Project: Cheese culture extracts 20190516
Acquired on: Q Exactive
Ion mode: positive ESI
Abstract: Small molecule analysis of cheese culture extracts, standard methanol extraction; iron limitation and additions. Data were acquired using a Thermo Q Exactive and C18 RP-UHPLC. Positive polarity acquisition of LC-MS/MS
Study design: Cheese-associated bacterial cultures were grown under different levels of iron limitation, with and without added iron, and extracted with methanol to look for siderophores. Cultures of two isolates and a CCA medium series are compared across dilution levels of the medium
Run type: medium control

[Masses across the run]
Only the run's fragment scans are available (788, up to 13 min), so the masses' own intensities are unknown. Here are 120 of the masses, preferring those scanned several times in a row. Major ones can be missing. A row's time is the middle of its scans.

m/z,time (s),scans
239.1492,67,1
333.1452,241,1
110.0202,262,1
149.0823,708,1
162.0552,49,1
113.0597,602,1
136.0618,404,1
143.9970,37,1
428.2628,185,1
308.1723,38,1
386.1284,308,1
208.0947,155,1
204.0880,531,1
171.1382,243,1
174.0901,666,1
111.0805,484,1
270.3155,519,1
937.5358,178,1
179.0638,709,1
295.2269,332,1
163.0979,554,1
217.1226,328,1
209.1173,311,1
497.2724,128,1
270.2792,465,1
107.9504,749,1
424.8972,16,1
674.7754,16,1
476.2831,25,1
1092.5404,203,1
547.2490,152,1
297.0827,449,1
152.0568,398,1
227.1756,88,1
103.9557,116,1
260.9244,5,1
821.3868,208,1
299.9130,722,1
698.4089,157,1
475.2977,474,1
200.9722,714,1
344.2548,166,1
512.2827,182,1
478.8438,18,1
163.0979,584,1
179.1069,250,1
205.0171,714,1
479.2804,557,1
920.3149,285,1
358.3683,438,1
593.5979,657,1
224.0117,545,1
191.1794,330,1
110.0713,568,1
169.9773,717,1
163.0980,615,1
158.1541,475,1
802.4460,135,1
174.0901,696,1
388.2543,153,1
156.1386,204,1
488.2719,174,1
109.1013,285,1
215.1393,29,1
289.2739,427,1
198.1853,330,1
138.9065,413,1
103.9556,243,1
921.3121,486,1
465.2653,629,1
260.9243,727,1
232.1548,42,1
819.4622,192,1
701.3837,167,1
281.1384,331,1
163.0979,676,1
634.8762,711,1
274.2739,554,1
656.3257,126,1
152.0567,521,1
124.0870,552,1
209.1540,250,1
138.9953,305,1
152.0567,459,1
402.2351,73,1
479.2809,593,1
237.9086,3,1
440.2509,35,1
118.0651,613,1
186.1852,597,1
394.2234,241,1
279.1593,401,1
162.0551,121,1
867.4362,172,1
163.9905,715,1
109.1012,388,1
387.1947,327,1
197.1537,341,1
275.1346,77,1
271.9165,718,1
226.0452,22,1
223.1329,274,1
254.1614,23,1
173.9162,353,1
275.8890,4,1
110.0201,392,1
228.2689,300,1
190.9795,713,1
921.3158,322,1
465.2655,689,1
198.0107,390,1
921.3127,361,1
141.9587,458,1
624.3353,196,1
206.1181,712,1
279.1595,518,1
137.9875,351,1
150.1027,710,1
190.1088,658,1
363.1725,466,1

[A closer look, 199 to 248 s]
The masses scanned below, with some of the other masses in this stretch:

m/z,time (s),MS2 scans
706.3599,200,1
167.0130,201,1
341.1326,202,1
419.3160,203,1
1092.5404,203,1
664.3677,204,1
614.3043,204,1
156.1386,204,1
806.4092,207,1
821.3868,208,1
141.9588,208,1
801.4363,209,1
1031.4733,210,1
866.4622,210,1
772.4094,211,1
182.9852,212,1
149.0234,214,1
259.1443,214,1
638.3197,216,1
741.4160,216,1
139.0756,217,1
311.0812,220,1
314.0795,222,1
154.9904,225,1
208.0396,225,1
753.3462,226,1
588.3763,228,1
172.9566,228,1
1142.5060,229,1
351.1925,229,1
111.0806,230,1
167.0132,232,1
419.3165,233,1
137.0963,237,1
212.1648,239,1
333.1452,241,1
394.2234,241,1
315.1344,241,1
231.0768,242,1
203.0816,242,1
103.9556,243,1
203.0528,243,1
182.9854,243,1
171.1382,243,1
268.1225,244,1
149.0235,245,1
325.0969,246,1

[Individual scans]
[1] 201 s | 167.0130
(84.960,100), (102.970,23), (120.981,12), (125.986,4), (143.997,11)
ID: Likely inorganic or metal-containing ion. (p = 0.80)

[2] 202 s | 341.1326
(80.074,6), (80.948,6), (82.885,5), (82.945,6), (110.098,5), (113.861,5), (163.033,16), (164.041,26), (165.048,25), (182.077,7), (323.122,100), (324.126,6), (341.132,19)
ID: Tentative composition C19H21N2O2S+. (p = 0.56).
Peak assignments: 341.132 = C19H21N2O2S+ precursor | 323.122 = C19H19N2OS+ | 165.048 = C8H9N2S+ | 164.041 = C8H8N2S+• | 163.033 = C8H7N2S+

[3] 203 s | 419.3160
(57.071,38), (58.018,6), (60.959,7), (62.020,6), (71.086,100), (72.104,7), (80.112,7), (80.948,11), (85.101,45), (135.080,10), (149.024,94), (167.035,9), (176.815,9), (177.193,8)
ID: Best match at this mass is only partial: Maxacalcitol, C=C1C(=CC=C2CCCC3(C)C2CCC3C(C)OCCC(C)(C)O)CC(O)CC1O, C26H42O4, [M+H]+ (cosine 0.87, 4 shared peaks). Formula candidates: C26H43O4+, score 0.86. The first would be C26H42O4 as [M+H]+. Under C26H43O4+: assigned product ions: 167.035 C8H7O4+, 149.024 C8H5O3+, 135.080 C9H11O+, 85.101 C6H13+, 71.086 C5H11+, 57.071 C4H9+.

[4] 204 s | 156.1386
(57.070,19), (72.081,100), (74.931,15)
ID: Likely formula C9H17NO ([M+H]+, ion C9H18NO+). (p = 0.70).
Peak assignments: 72.081 = C4H10N+ | 57.070 = C4H9+

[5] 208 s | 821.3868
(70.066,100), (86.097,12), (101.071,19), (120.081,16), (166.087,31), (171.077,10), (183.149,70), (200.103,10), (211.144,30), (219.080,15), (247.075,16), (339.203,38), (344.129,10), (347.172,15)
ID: Tentatively CCC(C)C(NC(=O)C1CCCN1C(=O)C(CCSC)NC(=O)C(N)CC(=O)O)C(=O)NC(CCC(N)=O)C(=O)NC(C)C(=O)NC(Cc1ccccc1)C(=O)O or a related isomer (C37H56N8O11S, [M+H]+). (p = 0.51). Class: Carboxylic acids and derivatives.
Peak assignments: 200.103 = C8H14N3O3+ | 183.149 = C10H19N2O+ | 171.077 = C7H11N2O3+ | 120.081 = C8H10N+ | 101.071 = C4H9N2O+ | 86.097 = C5H12N+ | 70.066 = C4H8N+
Candidates for C37H56N8O11S [M+H]+, with the chance of each: CCC(C)C(NC(=O)C1CCCN1C(=O)C(CCSC)NC(=O)C(N)CC(=O)O)C(=O)NC(CCC(N)=O)C(=O)NC(C)C(=O)NC(Cc1ccccc1)C(=O)O (0.20) | other (0.80)

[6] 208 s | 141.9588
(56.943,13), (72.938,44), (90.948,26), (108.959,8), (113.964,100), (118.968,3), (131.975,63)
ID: Likely inorganic or metal-containing ion. (p = 0.80)

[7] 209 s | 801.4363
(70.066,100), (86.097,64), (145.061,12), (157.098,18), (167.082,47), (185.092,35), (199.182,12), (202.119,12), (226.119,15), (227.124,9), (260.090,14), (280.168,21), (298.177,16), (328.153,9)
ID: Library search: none. Formula: undetermined. Fragments with one fitting formula: 167.082 C8H11N2O2+, 145.061 C5H9N2O3+, 86.097 C5H12N+, 70.066 C4H8N+. Often a marker: 86.097 (leucine or isoleucine immonium), 70.066 (proline immonium); isomers are possible.

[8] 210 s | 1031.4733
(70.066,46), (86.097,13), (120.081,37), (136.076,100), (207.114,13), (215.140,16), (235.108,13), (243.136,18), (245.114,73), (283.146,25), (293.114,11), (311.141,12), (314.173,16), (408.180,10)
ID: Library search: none. Formula: undetermined. Fragments with one fitting formula: 136.076 C8H10NO+, 120.081 C8H10N+, 86.097 C5H12N+, 70.066 C4H8N+. Often a marker: 136.076 (tyrosine immonium), 120.081 (phenylalanine immonium), 70.066 (proline immonium); isomers are possible.

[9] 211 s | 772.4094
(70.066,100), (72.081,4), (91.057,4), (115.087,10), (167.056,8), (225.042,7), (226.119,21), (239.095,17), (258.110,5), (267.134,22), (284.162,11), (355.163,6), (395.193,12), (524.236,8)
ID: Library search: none. Formula: undetermined. Fragments with one fitting formula: 115.087 C5H11N2O+, 70.066 C4H8N+. Often a marker: 70.066 (proline immonium); isomers are possible.

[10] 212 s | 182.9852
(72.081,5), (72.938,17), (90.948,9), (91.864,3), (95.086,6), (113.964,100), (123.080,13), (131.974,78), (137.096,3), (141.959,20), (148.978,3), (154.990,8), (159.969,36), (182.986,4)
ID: Likely inorganic or metal-containing ion. (p = 0.80)

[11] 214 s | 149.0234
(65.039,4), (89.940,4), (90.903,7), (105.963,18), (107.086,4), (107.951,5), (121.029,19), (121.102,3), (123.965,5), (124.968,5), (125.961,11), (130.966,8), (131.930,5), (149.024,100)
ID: The ion is C8H5O3+.

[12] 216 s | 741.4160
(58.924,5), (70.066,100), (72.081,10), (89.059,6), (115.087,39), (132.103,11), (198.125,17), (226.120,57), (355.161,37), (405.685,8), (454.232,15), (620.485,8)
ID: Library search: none. Formula: undetermined. Fragments with one fitting formula: 115.087 C5H11N2O+, 89.059 C4H9O2+, 72.081 C4H10N+, 70.066 C4H8N+. Often a marker: 70.066 (proline immonium); isomers are possible.

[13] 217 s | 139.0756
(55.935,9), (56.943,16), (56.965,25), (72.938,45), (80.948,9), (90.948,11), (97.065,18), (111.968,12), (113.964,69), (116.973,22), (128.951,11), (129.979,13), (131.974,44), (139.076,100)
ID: Likely formula C8H10O2 ([M+H]+, ion C8H11O2+). Some main peaks are unassigned, so the spectrum may be mixed.

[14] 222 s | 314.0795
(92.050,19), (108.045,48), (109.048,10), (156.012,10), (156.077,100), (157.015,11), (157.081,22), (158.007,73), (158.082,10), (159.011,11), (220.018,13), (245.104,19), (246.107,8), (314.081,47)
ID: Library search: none. Formula: undetermined. Fragments with one fitting formula: 156.077 C6H10N3O2+, 108.045 C6H6NO+, 92.050 C6H6N+.

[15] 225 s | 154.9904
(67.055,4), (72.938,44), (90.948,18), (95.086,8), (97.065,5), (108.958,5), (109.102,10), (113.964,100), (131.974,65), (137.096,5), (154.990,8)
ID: Likely inorganic or metal-containing ion. (p = 0.80)

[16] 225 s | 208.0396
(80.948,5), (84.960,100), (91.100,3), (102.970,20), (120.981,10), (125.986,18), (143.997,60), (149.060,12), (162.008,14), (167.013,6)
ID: Likely calcium adduct ion: CaC7H10N3O2+. (p = 0.80)

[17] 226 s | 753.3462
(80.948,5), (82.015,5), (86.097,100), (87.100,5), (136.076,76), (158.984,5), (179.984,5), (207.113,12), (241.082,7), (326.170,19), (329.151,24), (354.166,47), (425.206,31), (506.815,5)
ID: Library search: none. Formula: undetermined. Fragments with one fitting formula: 136.076 C8H10NO+, 86.097 C5H12N+. Often a marker: 136.076 (tyrosine immonium), 86.097 (leucine or isoleucine immonium); isomers are possible.

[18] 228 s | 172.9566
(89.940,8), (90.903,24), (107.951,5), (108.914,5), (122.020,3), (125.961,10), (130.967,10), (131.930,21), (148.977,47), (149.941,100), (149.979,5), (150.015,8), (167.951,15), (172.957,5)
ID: Likely inorganic or metal-containing ion. (p = 0.80)

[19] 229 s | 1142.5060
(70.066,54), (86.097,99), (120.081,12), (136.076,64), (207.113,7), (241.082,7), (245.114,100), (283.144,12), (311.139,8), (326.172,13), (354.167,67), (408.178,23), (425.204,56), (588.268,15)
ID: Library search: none. Formula: undetermined. Fragments with one fitting formula: 136.076 C8H10NO+, 120.081 C8H10N+, 86.097 C5H12N+, 70.066 C4H8N+. Often a marker: 136.076 (tyrosine immonium), 86.097 (leucine or isoleucine immonium), 70.066 (proline immonium); isomers are possible.

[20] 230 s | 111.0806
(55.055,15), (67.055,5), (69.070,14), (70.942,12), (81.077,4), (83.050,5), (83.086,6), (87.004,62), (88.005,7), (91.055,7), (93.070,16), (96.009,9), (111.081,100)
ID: The ion is C7H11O+.

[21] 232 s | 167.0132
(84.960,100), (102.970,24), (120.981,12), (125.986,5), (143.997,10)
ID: Likely inorganic or metal-containing ion. (p = 0.80)

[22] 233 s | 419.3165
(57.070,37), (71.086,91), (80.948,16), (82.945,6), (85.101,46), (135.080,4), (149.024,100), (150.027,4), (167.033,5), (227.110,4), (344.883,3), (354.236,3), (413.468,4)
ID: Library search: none. Formula candidates: C26H43O4+, score 0.88. The first would be C26H42O4 as [M+H]+. Under C26H43O4+: peaks explained: 167.033 C8H7O4+, 149.024 C8H5O3+, 135.080 C9H11O+, 85.101 C6H13+, 71.086 C5H11+, 57.070 C4H9+.

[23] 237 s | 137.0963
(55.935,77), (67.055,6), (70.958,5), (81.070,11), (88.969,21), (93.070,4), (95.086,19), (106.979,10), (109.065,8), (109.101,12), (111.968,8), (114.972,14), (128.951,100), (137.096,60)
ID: The ion is C9H13O+. Another ion of the same compound would help confirm this. Some main peaks are unassigned, so the spectrum may be mixed.

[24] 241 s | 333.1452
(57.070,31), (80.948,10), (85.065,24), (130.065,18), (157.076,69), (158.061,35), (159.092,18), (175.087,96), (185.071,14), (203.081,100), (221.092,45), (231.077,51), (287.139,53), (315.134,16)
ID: Likely formula C17H20N2O5 ([M+H]+, ion C17H21N2O5+). (p = 0.89).
Peak assignments: 315.134 = C17H19N2O4+ | 287.139 = C16H19N2O3+ | 231.077 = C12H11N2O3+ | 221.092 = C11H13N2O3+ | 203.081 = C11H11N2O2+ | 185.071 = C11H9N2O+ | 175.087 = C10H11N2O+ | 159.092 = C10H11N2+ | 158.061 = C10H8NO+ | 157.076 = C10H9N2+ | 130.065 = C9H8N+ | 85.065 = C5H9O+ | 57.070 = C4H9+

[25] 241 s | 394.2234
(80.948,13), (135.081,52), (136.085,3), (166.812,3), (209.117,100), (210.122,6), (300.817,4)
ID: [M+NH4]+ of C21H28O6, probably Bisphenol A bis(2,3-dihydroxypropyl) ether, CC(C)(c1ccc(OCC(O)CO)cc1)c1ccc(OCC(O)CO)cc1. (p = 0.90). Class: Benzene and substituted derivatives.
Peak assignments: 209.117 = C12H17O3+ (*C(C)(C)c1ccc(OCC(O)CO)cc1) | 135.081 = C9H11O+
Candidates for C21H28O6 [M+NH4]+, with the chance of each: Bisphenol A bis(2,3-dihydroxypropyl) ether, CC(C)(c1ccc(OCC(O)CO)cc1)c1ccc(OCC(O)CO)cc1 (0.90) | other (0.10)

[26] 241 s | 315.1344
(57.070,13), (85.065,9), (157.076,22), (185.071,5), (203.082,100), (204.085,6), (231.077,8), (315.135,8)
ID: Elutes with scan 24, and together they fit one molecule, C17H20N2O5, as [M+H]+ there and [M+H-H2O]+ here. That would make the ion C17H19N2O4+.
Peak assignments: 315.135 = C17H19N2O4+ precursor | 231.077 = C12H11N2O3+ | 203.082 = C11H11N2O2+ | 185.071 = C11H9N2O+ | 157.076 = C10H9N2+ | 85.065 = C5H9O+ | 57.070 = C4H9+

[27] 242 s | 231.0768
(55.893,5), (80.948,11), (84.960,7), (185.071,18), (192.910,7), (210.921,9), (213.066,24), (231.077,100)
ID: The ion is C12H11N2O3+. (p = 0.95).
Peak assignments: 231.077 = C12H11N2O3+ precursor | 213.066 = C12H9N2O2+ | 185.071 = C11H9N2O+
Candidates for C12H10N2O3 [M+H]+, with the chance of each: 2-(6-oxo-3-phenylpyridazin-1-yl)acetic acid, O=C(O)Cn1nc(-c2ccccc2)ccc1=O (0.05) | 10-oxido-9a,10-dihydrophenazin-10-ium-1,8-diol, [O-][NH+]1c2c(O)cccc2N=C2C=CC(O)=CC21 (0.05) | O=C(O)CCC(=O)c1cnc2ncccc2c1 (in silico) (0.03) | other (0.87)

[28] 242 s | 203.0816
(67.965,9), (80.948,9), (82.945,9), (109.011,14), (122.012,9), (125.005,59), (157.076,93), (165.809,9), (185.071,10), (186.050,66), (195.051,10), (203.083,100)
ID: Likely formula C11H10N2O2 ([M+H]+, ion C11H11N2O2+).

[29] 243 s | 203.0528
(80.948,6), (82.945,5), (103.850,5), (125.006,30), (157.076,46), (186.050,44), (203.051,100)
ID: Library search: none. Formula: undetermined. Mass differences fit C6H6 to 125.006. Fragments with one fitting formula: 157.076 C10H9N2+.

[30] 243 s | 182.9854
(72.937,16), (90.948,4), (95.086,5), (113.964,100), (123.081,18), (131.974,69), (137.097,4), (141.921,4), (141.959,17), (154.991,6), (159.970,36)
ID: Likely inorganic or metal-containing ion. (p = 0.80)

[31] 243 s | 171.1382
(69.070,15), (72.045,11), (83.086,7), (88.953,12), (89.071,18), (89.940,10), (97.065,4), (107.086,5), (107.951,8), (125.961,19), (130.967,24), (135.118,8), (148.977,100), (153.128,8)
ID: The ion is C10H19O2+. Some main peaks are unassigned, so the spectrum may be mixed.

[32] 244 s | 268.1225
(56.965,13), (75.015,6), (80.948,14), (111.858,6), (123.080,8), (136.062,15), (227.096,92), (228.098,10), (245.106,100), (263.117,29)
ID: Likely metal adduct ion. (p = 0.55)

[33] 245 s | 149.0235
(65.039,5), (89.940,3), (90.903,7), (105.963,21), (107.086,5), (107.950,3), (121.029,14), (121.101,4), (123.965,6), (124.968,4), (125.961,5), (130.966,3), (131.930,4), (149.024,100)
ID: Tentative composition C8H5O3+.

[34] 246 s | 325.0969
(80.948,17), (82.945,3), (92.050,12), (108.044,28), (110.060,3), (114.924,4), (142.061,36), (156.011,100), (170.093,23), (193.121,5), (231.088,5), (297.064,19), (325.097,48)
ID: Likely formula C13H16N4O4S ([M+H]+, ion C13H17N4O4S+). (p = 0.99). Class: Benzene and substituted derivatives.
Peak assignments: 325.097 = C13H17N4O4S+ precursor | 231.088 = C11H11N4O2+ | 170.093 = C7H12N3O2+ | 156.011 = C6H6NO2S+ | 142.061 = C5H8N3O2+ | 108.044 = C6H6NO+ | 92.050 = C6H6N+
Candidates for C13H16N4O4S [M+H]+, with the chance of each: CCOc1nc(NS(=O)(=O)c2ccc(N)cc2)cc(OC)n1 (in silico) (0.09) | CCOc1cc(NS(=O)(=O)c2ccc(N)cc2)nc(OC)n1 (in silico) (0.05) | CCOc1cc(OC)nc(NS(=O)(=O)c2ccc(N)cc2)n1 (in silico) (0.03) | other (0.83)

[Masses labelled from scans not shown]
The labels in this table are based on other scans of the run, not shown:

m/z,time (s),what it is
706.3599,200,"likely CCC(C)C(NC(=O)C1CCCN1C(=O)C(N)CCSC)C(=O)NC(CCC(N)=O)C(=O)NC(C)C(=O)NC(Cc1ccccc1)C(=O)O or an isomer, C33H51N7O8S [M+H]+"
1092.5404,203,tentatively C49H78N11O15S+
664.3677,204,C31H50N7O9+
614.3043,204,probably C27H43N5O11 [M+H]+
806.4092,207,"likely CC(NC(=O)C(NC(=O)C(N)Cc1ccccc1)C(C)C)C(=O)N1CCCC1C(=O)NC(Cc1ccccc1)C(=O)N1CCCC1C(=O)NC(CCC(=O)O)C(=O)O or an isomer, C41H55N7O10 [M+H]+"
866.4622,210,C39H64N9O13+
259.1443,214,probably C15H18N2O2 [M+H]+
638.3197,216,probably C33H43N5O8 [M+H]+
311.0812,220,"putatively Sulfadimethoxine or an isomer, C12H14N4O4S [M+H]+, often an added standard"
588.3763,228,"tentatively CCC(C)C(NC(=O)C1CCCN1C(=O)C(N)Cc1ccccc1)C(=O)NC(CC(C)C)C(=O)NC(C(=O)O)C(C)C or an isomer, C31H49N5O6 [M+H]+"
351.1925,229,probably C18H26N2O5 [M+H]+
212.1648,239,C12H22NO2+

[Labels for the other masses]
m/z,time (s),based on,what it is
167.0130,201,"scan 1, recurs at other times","probably an inorganic or metal-containing ion (perhaps background, or a peak's tail)"
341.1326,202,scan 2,tentatively C19H21N2O2S+
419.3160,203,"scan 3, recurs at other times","unlabelled (perhaps background, or a peak's tail)"
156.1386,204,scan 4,probably C9H17NO [M+H]+
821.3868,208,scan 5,"tentatively CCC(C)C(NC(=O)C1CCCN1C(=O)C(CCSC)NC(=O)C(N)CC(=O)O)C(=O)NC(CCC(N)=O)C(=O)NC(C)C(=O)NC(Cc1ccccc1)C(=O)O or an isomer, C37H56N8O11S [M+H]+"
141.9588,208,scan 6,probably an inorganic or metal-containing ion
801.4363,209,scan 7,unlabelled
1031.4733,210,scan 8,unlabelled
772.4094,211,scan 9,unlabelled
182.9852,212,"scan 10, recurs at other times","probably an inorganic or metal-containing ion (perhaps background, or a peak's tail)"
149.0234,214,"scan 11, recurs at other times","probably C8H5O3+ (perhaps background, or a peak's tail)"
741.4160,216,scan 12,unlabelled
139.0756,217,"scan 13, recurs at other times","probably C8H10O2 [M+H]+ (the spectrum may be mixed) (perhaps background, or a peak's tail)"
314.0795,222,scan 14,unlabelled
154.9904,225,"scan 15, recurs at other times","probably an inorganic or metal-containing ion (perhaps background, or a peak's tail)"
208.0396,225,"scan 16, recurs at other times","probably a calcium adduct ion (perhaps background, or a peak's tail)"
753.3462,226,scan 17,unlabelled
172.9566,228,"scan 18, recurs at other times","probably an inorganic or metal-containing ion (perhaps background, or a peak's tail)"
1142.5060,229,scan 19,unlabelled
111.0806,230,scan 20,probably C7H11O+
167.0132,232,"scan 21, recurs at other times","probably an inorganic or metal-containing ion (perhaps background, or a peak's tail)"
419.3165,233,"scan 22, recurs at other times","unlabelled (perhaps background, or a peak's tail)"
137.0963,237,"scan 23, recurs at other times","probably C9H13O+ (the spectrum may be mixed) (perhaps background, or a peak's tail)"
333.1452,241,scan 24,probably C17H20N2O5 [M+H]+
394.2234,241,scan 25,"likely Bisphenol A bis(2,3-dihydroxypropyl) ether, C21H28O6 [M+NH4]+, usually a lab contaminant"
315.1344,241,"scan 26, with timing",probably [M+H-H2O]+ of the molecule that gives 333.1452 (C17H20N2O5)
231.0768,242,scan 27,C12H11N2O3+
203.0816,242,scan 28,probably C11H10N2O2 [M+H]+
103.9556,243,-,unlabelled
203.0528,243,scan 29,unlabelled
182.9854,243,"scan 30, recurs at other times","probably an inorganic or metal-containing ion (perhaps background, or a peak's tail)"
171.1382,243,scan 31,probably C10H19O2+ (the spectrum may be mixed)
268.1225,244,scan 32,probably a metal adduct ion
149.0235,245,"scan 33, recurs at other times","tentatively C8H5O3+ (perhaps background, or a peak's tail)"
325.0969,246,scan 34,probably C13H16N4O4S [M+H]+

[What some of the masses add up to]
- At 241 s, 2 masses probably come from one molecule, C17H20N2O5: 333.1452 [M+H]+ and 315.1344 [M+H-H2O]+.